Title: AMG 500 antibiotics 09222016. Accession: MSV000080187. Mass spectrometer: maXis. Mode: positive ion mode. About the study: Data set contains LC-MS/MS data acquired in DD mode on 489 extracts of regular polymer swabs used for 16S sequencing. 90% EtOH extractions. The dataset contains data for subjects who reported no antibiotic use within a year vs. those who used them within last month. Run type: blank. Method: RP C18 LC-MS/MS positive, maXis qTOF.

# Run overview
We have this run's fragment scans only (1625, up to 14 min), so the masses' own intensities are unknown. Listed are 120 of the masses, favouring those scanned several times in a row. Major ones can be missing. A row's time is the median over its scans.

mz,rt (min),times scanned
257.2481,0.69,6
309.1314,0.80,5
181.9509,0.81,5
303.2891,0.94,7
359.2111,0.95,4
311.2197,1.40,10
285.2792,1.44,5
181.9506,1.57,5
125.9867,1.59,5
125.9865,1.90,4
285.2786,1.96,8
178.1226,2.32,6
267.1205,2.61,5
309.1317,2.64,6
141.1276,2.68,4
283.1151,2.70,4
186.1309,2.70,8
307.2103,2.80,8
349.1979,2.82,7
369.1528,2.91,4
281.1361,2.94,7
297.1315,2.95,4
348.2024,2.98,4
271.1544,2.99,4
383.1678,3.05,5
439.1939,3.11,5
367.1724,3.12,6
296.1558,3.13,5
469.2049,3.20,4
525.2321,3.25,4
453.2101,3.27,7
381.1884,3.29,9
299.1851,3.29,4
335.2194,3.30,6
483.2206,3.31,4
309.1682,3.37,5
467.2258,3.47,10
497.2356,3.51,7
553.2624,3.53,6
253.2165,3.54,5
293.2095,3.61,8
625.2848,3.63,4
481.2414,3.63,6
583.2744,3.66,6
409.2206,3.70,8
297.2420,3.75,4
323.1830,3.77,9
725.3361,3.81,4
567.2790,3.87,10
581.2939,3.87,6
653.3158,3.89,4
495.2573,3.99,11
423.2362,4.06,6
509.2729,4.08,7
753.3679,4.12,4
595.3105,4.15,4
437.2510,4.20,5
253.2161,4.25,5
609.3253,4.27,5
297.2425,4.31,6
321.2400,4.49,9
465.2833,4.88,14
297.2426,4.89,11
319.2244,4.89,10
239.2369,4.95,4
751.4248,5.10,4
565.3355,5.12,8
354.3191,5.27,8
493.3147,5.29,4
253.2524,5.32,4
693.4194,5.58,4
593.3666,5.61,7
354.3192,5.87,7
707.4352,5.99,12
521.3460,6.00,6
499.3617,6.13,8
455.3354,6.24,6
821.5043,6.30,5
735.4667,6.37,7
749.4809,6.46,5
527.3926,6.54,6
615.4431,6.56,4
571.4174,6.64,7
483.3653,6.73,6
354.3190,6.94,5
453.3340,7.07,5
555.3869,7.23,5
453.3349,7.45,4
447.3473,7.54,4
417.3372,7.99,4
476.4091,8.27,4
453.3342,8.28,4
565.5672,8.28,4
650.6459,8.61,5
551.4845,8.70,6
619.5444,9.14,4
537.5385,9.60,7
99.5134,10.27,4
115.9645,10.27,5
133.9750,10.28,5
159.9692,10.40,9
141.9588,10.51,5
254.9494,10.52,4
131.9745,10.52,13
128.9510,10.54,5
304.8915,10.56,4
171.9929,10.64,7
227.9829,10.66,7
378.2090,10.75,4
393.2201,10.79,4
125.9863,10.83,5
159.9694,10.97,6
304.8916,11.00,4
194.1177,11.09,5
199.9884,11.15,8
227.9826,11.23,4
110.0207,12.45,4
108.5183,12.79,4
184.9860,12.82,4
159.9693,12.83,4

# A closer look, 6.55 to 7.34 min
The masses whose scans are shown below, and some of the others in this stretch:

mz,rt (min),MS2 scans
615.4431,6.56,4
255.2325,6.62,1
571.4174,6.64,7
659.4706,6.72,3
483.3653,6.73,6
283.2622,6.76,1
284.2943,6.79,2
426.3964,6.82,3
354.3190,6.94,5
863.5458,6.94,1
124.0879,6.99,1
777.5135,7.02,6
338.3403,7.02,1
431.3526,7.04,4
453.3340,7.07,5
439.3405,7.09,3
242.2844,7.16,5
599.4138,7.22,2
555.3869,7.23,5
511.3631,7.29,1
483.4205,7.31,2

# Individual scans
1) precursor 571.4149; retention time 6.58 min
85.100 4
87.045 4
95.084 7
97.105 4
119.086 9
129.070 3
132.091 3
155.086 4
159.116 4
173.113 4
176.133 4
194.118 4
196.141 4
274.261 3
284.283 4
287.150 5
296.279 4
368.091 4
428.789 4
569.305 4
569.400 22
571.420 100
Ion formula probably C30H60NaO8+. This ion alone may not settle the call.

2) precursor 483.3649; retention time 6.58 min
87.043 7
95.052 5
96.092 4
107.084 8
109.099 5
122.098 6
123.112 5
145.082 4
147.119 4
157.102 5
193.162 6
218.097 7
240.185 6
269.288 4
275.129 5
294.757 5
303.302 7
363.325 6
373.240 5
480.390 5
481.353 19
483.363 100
Ion formula probably C26H52NaO6+. This ion alone may not settle the call.

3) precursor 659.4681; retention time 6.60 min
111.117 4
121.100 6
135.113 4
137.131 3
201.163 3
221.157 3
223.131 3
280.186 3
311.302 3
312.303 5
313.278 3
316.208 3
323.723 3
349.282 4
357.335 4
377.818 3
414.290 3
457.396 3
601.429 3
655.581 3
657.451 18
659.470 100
Ion formula probably C34H68NaO10+. This ion alone may not settle the call.

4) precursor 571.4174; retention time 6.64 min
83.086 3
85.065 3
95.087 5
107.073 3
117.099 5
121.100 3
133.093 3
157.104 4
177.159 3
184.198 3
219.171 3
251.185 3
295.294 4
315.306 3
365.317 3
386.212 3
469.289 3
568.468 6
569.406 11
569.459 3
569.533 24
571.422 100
Ion formula probably C30H60NaO8+. This ion alone may not settle the call.

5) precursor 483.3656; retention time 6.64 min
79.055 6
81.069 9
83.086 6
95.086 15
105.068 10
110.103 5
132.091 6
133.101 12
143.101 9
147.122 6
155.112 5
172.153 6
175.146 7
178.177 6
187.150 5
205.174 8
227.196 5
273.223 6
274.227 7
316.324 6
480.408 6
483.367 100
Ion formula probably C26H52NaO6+. This ion alone may not settle the call.

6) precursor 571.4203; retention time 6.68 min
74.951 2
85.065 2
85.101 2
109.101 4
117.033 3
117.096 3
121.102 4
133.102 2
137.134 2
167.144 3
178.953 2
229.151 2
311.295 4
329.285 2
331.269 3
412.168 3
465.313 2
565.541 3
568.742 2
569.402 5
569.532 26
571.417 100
Ion formula probably C30H60NaO8+. This ion alone may not settle the call.

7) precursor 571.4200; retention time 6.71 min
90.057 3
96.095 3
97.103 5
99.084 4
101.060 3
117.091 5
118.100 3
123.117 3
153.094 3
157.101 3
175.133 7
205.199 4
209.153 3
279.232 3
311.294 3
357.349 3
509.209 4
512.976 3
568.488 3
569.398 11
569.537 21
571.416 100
Ion formula probably C30H60NaO8+. This ion alone may not settle the call.

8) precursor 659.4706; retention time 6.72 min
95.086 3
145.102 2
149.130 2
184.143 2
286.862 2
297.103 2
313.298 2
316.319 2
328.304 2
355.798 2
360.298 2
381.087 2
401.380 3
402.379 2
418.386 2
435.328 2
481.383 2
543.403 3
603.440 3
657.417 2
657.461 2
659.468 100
Ion formula probably C34H68NaO10+. This ion alone may not settle the call.

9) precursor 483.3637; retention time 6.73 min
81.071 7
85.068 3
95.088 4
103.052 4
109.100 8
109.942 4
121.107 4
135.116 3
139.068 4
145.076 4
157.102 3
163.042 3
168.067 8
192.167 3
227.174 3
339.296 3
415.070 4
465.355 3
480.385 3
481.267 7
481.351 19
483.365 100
Ion formula probably C26H52NaO6+. This ion alone may not settle the call.

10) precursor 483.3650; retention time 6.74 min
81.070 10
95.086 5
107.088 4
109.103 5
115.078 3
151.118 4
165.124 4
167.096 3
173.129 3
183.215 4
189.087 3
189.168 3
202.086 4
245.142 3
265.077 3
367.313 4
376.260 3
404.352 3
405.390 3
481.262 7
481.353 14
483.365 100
Ion formula probably C26H52NaO6+.

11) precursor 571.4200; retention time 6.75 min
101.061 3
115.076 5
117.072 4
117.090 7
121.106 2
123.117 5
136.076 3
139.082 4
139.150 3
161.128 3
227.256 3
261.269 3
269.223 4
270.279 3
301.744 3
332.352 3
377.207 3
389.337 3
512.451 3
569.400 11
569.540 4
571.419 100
Ion formula probably C30H60NaO8+. This ion alone may not settle the call.

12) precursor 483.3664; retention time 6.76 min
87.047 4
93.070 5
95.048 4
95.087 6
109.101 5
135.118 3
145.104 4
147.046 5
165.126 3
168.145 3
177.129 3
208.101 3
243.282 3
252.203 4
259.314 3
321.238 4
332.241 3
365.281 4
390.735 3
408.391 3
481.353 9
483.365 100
Small ions: 109.101 C8H13+, 93.070 C7H9+.

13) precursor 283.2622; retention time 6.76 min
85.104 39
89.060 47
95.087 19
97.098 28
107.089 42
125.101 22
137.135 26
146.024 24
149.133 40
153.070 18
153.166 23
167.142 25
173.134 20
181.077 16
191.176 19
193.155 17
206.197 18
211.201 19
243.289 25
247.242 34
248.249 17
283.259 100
Small ions: 89.060 C4H9O2+. Possible markers: 89.060 (polyethylene glycol unit).

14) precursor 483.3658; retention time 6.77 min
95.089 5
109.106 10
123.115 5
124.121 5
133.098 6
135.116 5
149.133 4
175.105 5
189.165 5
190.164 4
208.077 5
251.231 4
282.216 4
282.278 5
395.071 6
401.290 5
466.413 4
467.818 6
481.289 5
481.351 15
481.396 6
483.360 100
Small ions: 149.133 C11H17+, 135.116 C10H15+.

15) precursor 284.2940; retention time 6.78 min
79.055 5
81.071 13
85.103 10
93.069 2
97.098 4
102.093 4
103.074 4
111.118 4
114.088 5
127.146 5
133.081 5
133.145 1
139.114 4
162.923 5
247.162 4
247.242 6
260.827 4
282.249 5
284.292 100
Small ions: 111.118 C8H15+, 79.055 C6H7+.

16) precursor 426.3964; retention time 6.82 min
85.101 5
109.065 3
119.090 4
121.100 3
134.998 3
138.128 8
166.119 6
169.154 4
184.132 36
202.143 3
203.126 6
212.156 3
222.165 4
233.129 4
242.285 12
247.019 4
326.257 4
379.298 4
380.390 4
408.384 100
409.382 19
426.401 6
Ion C26H52NO3+, likely [M+H]+ of C26H51NO3; structure open.
Possible structures for C26H51NO3 [M+H]+ (probability): CCCCCCCCCCCCCCCCNC(=O)CCCCCCCCC(=O)O (in silico) (0.18) | none of these (0.82)
Peaks: 85.101: C6H13+ | 138.128: C9H16N+ | 184.132: C10H18NO2+ | 242.285: C16H36N+ | 380.390: C25H50NO+ loss of CH2O2 | 408.384: C26H50NO2+ loss of H2O

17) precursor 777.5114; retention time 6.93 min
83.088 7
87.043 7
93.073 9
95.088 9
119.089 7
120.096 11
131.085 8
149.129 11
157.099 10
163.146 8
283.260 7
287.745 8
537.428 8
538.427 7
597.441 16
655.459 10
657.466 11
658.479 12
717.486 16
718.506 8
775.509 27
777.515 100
Small ions: 131.085 C10H11+, 87.043 C4H7O2+.

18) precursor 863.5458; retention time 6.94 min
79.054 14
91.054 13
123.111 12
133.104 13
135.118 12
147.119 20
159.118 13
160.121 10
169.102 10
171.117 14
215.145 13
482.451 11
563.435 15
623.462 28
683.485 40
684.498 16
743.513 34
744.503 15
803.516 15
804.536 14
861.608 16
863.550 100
Losses from the precursor: C6H12O6 to 683.485. Small ions: 171.117 C13H15+, 169.102 C13H13+, 159.118 C12H15+, 91.054 C7H7+, 79.054 C6H7+. Possible markers: 91.054 (benzyl or tropylium).

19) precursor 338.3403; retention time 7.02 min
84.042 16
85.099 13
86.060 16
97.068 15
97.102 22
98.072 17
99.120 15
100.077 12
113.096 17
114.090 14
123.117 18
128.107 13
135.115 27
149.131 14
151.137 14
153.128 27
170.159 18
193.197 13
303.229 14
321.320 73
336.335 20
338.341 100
Ion formula C22H44NO+; adduct and structure open. This scan alone may not settle the call. Some main peaks are unassigned, so the spectrum may be mixed.

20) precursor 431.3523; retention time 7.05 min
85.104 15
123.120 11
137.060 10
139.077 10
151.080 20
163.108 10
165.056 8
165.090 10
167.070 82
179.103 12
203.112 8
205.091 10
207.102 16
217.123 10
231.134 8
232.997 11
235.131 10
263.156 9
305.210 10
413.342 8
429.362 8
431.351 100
Ion formula C28H47O3+; adduct and structure open.
Peaks: 137.060: C8H9O2+ | 167.070: C9H11O3+ | 207.102: C12H15O3+ | 217.123: C14H17O2+ | 305.210: C19H29O3+ | 413.342: C28H45O2+ loss of H2O | 431.351: C28H47O3+ (precursor)

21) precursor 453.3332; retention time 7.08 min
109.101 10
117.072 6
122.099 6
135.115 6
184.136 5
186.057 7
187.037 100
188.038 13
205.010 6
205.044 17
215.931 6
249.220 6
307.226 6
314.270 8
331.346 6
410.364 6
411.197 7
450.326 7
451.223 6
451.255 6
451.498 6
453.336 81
Ion formula probably C28H46NaO3+. This ion alone may not settle the call.
Peaks: 109.101: C8H13+ | 187.037: C9H8NaO3+ | 307.226: C19H31O3+ | 453.336: C28H46NaO3+ (precursor)

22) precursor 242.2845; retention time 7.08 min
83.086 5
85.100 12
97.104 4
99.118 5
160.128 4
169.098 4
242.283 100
Ion formula C16H36N+; adduct and structure open. Class: Organonitrogen compounds.
Peaks: 83.086: C6H11+ | 85.100: C6H13+ | 242.283: C16H36N+ (precursor)

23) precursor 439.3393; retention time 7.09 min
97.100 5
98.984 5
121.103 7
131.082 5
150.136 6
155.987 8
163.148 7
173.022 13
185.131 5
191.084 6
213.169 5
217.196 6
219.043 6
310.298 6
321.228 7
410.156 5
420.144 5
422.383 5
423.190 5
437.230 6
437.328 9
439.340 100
Ion formula C24H48NaO5+; adduct and structure open. This ion alone may not settle the call.

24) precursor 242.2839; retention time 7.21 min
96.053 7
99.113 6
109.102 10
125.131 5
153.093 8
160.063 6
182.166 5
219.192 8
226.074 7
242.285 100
Ion formula probably C16H36N+.

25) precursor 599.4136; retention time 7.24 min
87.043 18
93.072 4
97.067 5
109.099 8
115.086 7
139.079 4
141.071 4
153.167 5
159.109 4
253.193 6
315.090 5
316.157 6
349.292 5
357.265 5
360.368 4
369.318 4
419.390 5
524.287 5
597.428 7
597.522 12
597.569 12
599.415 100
Ion formula probably C33H59O9+. This scan alone may not settle the call.

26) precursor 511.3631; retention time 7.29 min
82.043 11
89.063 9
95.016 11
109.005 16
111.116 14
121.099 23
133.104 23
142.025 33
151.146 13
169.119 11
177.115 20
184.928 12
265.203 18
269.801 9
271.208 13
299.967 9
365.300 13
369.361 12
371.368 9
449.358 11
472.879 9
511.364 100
Small ions: 111.116 C8H15+.

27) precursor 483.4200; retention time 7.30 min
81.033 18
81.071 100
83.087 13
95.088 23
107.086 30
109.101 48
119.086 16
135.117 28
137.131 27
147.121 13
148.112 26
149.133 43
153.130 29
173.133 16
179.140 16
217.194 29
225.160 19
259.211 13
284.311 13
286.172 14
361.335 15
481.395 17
Ion formula probably C33H55O2+.

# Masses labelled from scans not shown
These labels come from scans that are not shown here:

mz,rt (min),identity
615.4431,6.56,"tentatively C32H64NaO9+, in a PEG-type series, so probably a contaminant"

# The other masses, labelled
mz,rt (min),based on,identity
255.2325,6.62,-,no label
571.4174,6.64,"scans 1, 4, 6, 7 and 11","tentatively C30H60NaO8+, in a PEG-type series, so probably a contaminant"
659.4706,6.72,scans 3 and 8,"tentatively C34H68NaO10+, in a PEG-type series, so probably a contaminant"
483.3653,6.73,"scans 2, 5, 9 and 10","tentatively C26H52NaO6+, in a PEG-type series, so probably a contaminant"
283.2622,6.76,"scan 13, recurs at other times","no label (perhaps background, or a peak's tail)"
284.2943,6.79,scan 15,no label
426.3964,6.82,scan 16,probably C26H51NO3 [M+H]+
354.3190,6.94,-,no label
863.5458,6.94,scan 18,no label
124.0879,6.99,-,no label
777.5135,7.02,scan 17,no label
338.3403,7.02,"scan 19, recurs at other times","probably C22H44NO+ (the spectrum may be mixed) (perhaps background, or a peak's tail)"
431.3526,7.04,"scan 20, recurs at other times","C28H47O3+ (perhaps background, or a peak's tail)"
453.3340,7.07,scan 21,tentatively C28H46NaO3+
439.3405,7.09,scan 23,"probably C24H48NaO5+, in a PEG-type series, so probably a contaminant"
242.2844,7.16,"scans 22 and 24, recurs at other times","C16H36N+ (perhaps background, or a peak's tail)"
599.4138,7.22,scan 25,tentatively C33H59O9+
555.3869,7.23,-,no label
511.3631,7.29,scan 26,no label
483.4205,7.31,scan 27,tentatively C33H55O2+